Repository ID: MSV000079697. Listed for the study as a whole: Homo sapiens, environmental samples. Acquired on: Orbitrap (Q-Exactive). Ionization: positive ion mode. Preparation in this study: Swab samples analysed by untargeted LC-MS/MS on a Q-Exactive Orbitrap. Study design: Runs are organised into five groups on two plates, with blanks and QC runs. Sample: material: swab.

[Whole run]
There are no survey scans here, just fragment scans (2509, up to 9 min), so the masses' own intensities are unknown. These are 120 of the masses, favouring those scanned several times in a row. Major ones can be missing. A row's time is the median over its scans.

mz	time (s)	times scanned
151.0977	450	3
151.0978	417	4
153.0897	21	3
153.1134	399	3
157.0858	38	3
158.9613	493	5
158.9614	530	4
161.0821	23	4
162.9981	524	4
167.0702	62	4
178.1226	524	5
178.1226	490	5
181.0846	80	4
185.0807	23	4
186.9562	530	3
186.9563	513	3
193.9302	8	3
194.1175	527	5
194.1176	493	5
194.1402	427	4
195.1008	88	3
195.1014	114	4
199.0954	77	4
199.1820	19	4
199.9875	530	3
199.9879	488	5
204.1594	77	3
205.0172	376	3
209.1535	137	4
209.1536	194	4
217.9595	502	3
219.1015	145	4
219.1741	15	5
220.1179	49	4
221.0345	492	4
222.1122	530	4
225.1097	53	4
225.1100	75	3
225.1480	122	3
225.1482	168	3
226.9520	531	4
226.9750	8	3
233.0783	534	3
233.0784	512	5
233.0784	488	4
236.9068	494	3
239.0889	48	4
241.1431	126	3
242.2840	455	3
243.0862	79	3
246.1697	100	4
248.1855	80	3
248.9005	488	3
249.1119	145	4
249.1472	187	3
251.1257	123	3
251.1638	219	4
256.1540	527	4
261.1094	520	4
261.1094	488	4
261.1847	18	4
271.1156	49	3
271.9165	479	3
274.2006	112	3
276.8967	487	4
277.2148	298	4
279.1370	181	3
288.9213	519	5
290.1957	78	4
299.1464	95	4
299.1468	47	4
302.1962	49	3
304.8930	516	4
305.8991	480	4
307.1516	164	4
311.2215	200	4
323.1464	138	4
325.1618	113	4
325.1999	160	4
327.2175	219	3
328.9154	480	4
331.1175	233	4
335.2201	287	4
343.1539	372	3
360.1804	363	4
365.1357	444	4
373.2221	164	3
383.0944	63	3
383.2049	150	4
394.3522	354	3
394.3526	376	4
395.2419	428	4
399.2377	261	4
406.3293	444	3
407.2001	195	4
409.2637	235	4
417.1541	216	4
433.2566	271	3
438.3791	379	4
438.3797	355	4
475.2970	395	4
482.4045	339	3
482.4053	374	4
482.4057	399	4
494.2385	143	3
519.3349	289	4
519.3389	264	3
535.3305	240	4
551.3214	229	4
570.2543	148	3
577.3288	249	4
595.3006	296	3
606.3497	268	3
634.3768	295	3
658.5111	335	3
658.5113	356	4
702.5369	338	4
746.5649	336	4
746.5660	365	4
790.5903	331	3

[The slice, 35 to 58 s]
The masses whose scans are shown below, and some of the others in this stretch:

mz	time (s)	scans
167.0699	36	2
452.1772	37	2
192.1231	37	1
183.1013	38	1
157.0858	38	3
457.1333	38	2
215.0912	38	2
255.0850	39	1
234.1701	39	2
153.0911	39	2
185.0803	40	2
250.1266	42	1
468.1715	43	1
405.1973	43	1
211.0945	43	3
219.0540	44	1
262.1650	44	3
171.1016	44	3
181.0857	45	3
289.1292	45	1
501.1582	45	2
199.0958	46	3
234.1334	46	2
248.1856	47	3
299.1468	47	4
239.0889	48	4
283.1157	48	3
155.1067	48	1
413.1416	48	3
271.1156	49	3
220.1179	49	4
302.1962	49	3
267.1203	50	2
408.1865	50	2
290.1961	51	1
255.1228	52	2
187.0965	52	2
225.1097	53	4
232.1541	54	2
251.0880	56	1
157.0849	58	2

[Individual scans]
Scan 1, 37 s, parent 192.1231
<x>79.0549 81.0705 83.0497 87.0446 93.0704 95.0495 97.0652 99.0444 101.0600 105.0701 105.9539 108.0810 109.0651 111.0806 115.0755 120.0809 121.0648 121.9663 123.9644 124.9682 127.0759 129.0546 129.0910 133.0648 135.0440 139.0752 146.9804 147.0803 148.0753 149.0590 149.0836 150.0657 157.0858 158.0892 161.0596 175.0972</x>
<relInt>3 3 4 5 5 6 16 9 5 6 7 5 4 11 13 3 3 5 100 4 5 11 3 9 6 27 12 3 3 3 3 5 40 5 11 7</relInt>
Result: Ion C8H18NO4+, likely [M+NH4]+ of C8H14O4; structure open.

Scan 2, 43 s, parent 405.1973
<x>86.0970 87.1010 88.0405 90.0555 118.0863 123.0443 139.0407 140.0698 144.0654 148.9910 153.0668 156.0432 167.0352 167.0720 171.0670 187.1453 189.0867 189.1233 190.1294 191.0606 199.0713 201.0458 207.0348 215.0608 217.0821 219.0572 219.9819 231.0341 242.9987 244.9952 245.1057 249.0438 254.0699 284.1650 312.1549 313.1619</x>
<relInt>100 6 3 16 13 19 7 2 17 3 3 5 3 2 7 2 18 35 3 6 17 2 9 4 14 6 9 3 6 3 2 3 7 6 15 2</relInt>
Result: Ion C16H29N4O8+, likely [M+H]+ of C16H28N4O8; structure open. Confidence 0.97.
Peak assignments:
- m/z 312.1549 C14H22N3O5+ (C2H7NO3 lost)
- m/z 217.0821 C8H13N2O5+
- m/z 199.0713 C8H11N2O4+
- m/z 191.0606 C13H7N2+
- m/z 189.1233 C8H17N2O3+
- m/z 189.0867 C7H13N2O4+
- m/z 171.0670 C9H7N4+
- m/z 144.0654 C6H10NO3+
- m/z 123.0443 C7H7O2+
- m/z 118.0863 C5H12NO2+
- m/z 90.0555 C3H8NO2+
- m/z 86.0970 C5H12N+
Candidates for C16H28N4O8 [M+H]+, with the chance of each:
- CC(C)CC(NC(=O)C(NC(=O)C(N)CC(=O)O)C(C)O)C(=O)NCC(=O)O (in silico): 14%
- CCC(C)C(NC(=O)C(NC(=O)C(N)CC(=O)O)C(C)O)C(=O)NCC(=O)O (in silico): 4%
- other: 82%

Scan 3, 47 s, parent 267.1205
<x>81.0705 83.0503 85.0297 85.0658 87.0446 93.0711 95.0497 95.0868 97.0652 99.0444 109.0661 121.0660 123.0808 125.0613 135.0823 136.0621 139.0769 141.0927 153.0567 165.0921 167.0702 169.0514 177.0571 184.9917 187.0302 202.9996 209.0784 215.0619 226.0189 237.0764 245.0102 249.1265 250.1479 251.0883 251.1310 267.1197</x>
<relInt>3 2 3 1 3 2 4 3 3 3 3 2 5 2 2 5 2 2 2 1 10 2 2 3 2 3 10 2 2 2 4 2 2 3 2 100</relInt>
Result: Best ion formula, uncertain: C12H20NaO5+. This scan alone may not settle the call.

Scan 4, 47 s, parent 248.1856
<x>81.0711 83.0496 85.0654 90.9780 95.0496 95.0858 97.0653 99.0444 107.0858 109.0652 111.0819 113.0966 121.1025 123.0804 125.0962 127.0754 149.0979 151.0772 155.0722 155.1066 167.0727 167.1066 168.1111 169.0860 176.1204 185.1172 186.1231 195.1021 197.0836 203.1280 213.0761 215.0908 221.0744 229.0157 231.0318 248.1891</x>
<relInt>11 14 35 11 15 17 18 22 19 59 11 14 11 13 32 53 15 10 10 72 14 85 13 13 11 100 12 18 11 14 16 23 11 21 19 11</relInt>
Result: Ion C12H26NO4+, likely [M+NH4]+ of C12H22O4; structure open. Confidence 0.80.
Peak assignments:
- m/z 203.1280 C10H19O4+ (C2H7N lost)
- m/z 185.1172 C10H17O3+
- m/z 176.1204 C12H16O+•
- m/z 167.1066 C10H15O2+
- m/z 155.1066 C9H15O2+
- m/z 127.0754 C7H11O2+
- m/z 113.0966 C7H13O+
- m/z 109.0652 C7H9O+
- m/z 107.0858 C8H11+
- m/z 99.0444 C5H7O2+
- m/z 97.0653 C6H9O+
- m/z 95.0858 C7H11+
- m/z 95.0496 C6H7O+
- m/z 85.0654 C5H9O+
- m/z 83.0496 C5H7O+

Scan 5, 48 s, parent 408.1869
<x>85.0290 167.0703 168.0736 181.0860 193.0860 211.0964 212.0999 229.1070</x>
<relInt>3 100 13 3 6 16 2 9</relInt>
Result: Tentatively COc1cc(CC(O)CO)cc(OC)c1OC1OC(CO)C(O)C(O)C1O or a related isomer (C17H26O10, [M+NH4]+). Confidence 0.53.
Peak assignments:
- m/z 229.1070 C11H17O5+
- m/z 211.0964 C11H15O4+
- m/z 193.0860 C11H13O3+
- m/z 167.0703 C9H11O3+

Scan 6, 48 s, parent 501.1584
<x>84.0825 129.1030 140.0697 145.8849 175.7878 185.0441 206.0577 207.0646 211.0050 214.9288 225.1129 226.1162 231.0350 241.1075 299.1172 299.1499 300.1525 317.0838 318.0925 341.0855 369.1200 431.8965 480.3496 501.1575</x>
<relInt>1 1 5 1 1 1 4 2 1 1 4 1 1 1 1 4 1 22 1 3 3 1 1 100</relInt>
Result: Ion C20H30NaO13+, likely [M+Na]+ of C20H30O13; structure open. Confidence 0.90.
Peak assignments:
- m/z 501.1575 C20H30NaO13+ (precursor)
- m/z 317.0838 C11H18NaO9+
- m/z 299.1499 C15H23O6+
- m/z 241.1075 C12H17O5+
- m/z 225.1129 C12H17O4+
- m/z 207.0646 C11H11O4+
- m/z 206.0577 C11H10O4+•

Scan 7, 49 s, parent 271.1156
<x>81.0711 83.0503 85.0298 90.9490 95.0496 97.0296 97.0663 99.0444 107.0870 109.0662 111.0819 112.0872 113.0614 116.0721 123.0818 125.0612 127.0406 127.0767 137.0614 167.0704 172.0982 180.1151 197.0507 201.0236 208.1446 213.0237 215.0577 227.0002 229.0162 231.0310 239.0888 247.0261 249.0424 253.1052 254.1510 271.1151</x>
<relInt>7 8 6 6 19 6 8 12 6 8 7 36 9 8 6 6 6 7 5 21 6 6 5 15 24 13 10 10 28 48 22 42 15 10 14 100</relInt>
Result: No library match. No formula scored well. Mass differences fit H2O to 253.1052, CH4O to 239.0888. Fragments with one fitting formula: 112.0872 C5H10N3+, 99.0444 C5H7O2+, 95.0496 C6H7O+.

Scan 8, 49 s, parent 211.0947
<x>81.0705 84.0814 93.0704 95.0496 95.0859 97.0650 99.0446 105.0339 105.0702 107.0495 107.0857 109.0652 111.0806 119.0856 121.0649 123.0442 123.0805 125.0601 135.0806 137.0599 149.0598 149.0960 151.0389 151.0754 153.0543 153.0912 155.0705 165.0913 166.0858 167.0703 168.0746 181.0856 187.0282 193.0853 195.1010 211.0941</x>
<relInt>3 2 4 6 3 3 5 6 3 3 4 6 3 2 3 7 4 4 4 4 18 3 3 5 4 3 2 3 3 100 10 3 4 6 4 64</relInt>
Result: Best ion formula, uncertain: C9H16NaO4+. This scan alone may not settle the call.

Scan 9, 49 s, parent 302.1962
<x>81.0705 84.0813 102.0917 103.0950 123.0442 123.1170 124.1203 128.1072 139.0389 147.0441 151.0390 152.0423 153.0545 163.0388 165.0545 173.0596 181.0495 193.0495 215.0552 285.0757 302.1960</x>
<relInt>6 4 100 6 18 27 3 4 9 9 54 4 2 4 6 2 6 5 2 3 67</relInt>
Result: Likely CC1(C)CC(OC(=O)CCC(=O)O)CC(C)(C)N1CCO (C15H27NO5, [M+H]+). Confidence 0.71.
Peak assignments:
- m/z 302.1960 C15H28NO5+ (precursor)
- m/z 165.0545 C9H9O3+
- m/z 151.0390 C8H7O3+
- m/z 147.0441 C9H7O2+
- m/z 139.0389 C7H7O3+
- m/z 123.1170 C9H15+
- m/z 123.0442 C7H7O2+
- m/z 102.0917 C5H12NO+
- m/z 81.0705 C6H9+
Candidates for C15H27NO5 [M+H]+, with the chance of each:
- CC1(C)CC(OC(=O)CCC(=O)O)CC(C)(C)N1CCO: 71%
- other: 29%

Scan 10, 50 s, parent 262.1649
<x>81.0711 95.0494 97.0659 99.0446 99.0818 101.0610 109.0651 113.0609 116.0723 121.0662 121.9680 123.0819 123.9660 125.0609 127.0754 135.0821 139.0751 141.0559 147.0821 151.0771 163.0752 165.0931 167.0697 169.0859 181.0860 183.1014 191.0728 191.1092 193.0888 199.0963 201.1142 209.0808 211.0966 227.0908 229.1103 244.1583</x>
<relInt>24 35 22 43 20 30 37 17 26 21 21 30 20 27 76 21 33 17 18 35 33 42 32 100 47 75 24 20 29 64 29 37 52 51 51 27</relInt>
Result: Ion C12H24NO5+, likely [M+NH4]+ of C12H20O5; structure open.

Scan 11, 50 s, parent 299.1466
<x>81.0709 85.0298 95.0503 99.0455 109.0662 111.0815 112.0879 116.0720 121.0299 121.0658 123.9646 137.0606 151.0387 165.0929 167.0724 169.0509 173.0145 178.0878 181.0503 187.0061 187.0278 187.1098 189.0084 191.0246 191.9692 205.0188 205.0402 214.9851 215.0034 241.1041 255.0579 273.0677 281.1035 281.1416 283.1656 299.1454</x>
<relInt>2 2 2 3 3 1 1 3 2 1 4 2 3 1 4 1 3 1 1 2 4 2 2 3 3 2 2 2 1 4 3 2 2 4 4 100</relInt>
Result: Best ion formula, uncertain: C13H24NaO6+. This scan alone may not settle the call.

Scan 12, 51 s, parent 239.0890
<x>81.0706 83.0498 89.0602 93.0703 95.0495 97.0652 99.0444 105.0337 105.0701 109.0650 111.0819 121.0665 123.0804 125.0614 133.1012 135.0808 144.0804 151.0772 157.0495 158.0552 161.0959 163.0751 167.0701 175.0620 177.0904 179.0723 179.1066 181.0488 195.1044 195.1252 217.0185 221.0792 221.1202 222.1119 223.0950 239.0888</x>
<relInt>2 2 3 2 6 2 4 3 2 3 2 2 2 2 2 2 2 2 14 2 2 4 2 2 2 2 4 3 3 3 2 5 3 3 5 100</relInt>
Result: Best ion formula, uncertain: C10H16NaO5+. This scan alone may not settle the call.

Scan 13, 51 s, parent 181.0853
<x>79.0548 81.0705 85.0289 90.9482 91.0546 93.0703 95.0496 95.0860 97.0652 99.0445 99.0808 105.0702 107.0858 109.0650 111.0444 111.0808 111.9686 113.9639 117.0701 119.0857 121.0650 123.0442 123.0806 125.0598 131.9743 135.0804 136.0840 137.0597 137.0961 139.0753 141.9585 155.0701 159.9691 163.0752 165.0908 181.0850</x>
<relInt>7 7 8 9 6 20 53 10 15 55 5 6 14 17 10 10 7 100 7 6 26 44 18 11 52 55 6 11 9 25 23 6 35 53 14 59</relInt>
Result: Best ion formula, uncertain: C10H13O3+. Confidence 0.67.
Peak assignments:
- m/z 181.0850 C10H13O3+ (precursor)
- m/z 163.0752 C10H11O2+ (H2O lost)
- m/z 155.0701 C8H11O3+ (C2H2 lost)
- m/z 139.0753 C8H11O2+ (C2H2O lost)
- m/z 137.0961 C9H13O+ (CO2 lost)
- m/z 137.0597 C8H9O2+ (C2H4O lost)
- m/z 125.0598 C7H9O2+ (C3H4O lost)
- m/z 123.0442 C7H7O2+ (C3H6O lost)
- m/z 121.0650 C8H9O+ (C2H4O2 lost)
- m/z 119.0857 C9H11+ (CH2O3 lost)
- m/z 117.0701 C9H9+ (CH2O2 + H2O lost)
- m/z 111.0808 C7H11O+ (C3H2O2 lost)
- m/z 111.0444 C6H7O2+ (C4H6O lost)
- m/z 109.0650 C7H9O+ (C3H4O2 lost)
- m/z 107.0858 C8H11+ (C2H2O3 lost)
- m/z 105.0702 C8H9+ (C2H4O3 lost)
- m/z 99.0808 C6H11O+ (C4H2O2 lost)
- m/z 99.0445 C5H7O2+ (C5H6O lost)
- m/z 97.0652 C6H9O+ (C4H4O2 lost)
- m/z 95.0860 C7H11+ (C3H2O3 lost)
- m/z 95.0496 C6H7O+ (C4H6O2 lost)
- m/z 93.0703 C7H9+ (C3H4O3 lost)
- m/z 91.0546 C7H7+ (C3H6O3 lost)
- m/z 85.0289 C4H5O2+ (C6H8O lost)
- m/z 81.0705 C6H9+
- m/z 79.0548 C6H7+

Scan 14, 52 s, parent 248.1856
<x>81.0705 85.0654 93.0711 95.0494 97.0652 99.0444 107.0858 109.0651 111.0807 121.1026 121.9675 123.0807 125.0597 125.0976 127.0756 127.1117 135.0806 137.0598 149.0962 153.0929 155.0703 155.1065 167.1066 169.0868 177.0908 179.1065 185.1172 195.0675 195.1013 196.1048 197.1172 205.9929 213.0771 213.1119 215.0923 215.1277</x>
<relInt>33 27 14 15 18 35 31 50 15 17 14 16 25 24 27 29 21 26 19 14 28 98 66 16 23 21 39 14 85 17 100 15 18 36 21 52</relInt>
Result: Ion C12H26NO4+, likely [M+NH4]+ of C12H22O4; structure open.

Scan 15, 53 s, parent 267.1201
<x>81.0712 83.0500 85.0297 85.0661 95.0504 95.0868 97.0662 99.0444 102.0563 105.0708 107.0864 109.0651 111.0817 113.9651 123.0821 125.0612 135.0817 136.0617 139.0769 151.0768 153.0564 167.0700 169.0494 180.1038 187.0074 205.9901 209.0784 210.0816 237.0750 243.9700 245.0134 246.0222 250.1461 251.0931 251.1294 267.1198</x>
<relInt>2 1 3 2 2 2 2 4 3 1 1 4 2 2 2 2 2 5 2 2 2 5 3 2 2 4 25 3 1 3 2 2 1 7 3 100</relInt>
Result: Ion C12H20NaO5+, likely [M+Na]+ of C12H20O5; structure open. This scan alone may not settle the call. Confidence 0.72.
Peak assignments:
- m/z 267.1198 C12H20NaO5+ (precursor)
- m/z 209.0784 C9H14NaO4+ (C3H6O lost)
- m/z 169.0494 C8H9O4+
- m/z 167.0700 C9H11O3+
- m/z 109.0651 C7H9O+
- m/z 107.0864 C8H11+
- m/z 105.0708 C8H9+
- m/z 99.0444 C5H7O2+
- m/z 83.0500 C5H7O+

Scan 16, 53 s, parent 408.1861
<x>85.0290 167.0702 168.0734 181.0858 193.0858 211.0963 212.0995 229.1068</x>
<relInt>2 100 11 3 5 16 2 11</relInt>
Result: Tentatively COc1cc(CC(O)CO)cc(OC)c1OC1OC(CO)C(O)C(O)C1O or a related isomer (C17H26O10, [M+NH4]+). Confidence 0.53.
Peak assignments:
- m/z 229.1068 C11H17O5+
- m/z 211.0963 C11H15O4+
- m/z 193.0858 C11H13O3+
- m/z 167.0702 C9H11O3+

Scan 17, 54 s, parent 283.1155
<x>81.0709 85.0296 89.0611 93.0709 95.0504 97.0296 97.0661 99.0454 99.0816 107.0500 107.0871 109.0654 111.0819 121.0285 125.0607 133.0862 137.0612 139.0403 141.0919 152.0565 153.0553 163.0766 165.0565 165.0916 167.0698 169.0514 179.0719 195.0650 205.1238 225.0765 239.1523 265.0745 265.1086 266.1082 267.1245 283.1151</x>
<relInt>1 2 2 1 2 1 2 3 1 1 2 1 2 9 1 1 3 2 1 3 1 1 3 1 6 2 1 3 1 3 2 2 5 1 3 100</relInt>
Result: Best ion formula, uncertain: C12H20NaO6+. The call may need more than this one scan.

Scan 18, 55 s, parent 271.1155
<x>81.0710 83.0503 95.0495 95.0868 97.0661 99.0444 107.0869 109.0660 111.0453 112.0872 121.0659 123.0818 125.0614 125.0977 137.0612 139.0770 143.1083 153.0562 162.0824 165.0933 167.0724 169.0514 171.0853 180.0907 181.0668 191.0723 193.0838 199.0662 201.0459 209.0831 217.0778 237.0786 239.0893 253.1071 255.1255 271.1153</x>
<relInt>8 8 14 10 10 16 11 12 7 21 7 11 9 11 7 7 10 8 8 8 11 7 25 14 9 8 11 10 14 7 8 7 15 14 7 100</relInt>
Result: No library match. No formula scored well. Mass differences fit CH4O to 239.0893. Fragments with one fitting formula: 112.0872 C5H10N3+, 99.0444 C5H7O2+, 95.0495 C6H7O+.

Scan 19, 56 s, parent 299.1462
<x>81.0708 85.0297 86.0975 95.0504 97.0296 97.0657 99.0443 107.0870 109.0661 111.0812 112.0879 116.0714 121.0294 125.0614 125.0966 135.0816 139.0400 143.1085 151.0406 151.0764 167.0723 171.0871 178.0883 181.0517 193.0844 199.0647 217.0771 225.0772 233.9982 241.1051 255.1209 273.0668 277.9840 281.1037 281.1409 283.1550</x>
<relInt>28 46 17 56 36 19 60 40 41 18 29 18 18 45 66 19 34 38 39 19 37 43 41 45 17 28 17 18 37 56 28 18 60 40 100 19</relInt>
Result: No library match. No formula scored well. Fragments with one fitting formula: 171.0871 C6H11N4O2+, 99.0443 C5H7O2+.

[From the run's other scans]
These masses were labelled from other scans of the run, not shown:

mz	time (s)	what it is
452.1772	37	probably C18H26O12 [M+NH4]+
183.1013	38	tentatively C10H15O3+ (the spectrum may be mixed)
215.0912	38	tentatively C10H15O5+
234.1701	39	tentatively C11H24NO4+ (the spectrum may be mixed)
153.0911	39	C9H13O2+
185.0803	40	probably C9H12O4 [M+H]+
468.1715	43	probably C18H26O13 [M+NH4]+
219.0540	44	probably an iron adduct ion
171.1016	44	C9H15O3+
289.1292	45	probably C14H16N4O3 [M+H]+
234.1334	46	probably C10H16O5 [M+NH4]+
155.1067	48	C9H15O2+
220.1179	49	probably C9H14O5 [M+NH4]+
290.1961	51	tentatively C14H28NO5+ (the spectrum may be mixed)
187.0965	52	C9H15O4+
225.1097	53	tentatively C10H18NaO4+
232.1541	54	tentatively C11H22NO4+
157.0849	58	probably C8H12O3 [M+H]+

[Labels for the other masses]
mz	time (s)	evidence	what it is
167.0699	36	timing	probably [M+H-H2O]+ of the molecule that gives 185.0803 (C9H12O4)
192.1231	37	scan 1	probably C8H14O4 [M+NH4]+
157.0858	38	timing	probably [M+H-H2O]+ of the molecule that gives 192.1231 (C8H14O4)
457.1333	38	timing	probably [M+Na]+ of the molecule that gives 452.1772 (C18H26O12)
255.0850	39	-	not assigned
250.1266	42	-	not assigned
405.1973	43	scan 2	probably C16H28N4O8 [M+H]+
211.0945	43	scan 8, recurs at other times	tentatively C9H16NaO4+ (perhaps background, or a peak's tail)
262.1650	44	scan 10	probably C12H20O5 [M+NH4]+
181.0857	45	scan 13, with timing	probably [M+H-2H2O]+ of the molecule that gives 234.1334 (C10H16O5)
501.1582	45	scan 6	probably C20H30O13 [M+Na]+
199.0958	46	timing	probably [M+H-H2O]+ of the molecule that gives 234.1334 (C10H16O5)
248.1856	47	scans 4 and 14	probably C12H22O4 [M+NH4]+
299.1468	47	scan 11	tentatively C13H24NaO6+
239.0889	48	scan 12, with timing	probably [M+Na]+ of the molecule that gives 234.1334 (C10H16O5)
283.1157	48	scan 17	tentatively C12H20NaO6+
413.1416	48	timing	probably [M+Na]+ of the molecule that gives 408.1865 (tentatively COc1cc(CC(O)CO)cc(OC)c1OC1OC(CO)C(O)C(O)C1O or an isomer)
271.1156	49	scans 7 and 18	not assigned
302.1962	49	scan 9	likely CC1(C)CC(OC(=O)CCC(=O)O)CC(C)(C)N1CCO, C15H27NO5 [M+H]+, usually a lab contaminant
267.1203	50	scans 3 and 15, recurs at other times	probably C12H20O5 [M+Na]+ (perhaps background, or a peak's tail)
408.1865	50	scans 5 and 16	tentatively COc1cc(CC(O)CO)cc(OC)c1OC1OC(CO)C(O)C(O)C1O or an isomer, C17H26O10 [M+NH4]+
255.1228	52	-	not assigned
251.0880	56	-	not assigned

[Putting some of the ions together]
- At 37 s, 2 masses probably come from one molecule, C18H26O12: 452.1772 [M+NH4]+ and 457.1333 [M+Na]+.
- At 37 s, 2 masses probably come from one molecule, C8H14O4: 192.1231 [M+NH4]+ and 157.0858 [M+H-H2O]+.
- At 40 s, 2 masses probably come from one molecule, C9H12O4: 185.0803 [M+H]+ and 167.0699 [M+H-H2O]+.
- At 46 s, 4 masses probably come from one molecule, C10H16O5: 234.1334 [M+NH4]+, 239.0889 [M+Na]+, 199.0958 [M+H-H2O]+ and 181.0857 [M+H-2H2O]+.
- At 50 s, 2 masses probably come from one molecule, tentatively COc1cc(CC(O)CO)cc(OC)c1OC1OC(CO)C(O)C(O)C1O or an isomer (C17H26O10): 408.1865 [M+NH4]+ and 413.1416 [M+Na]+.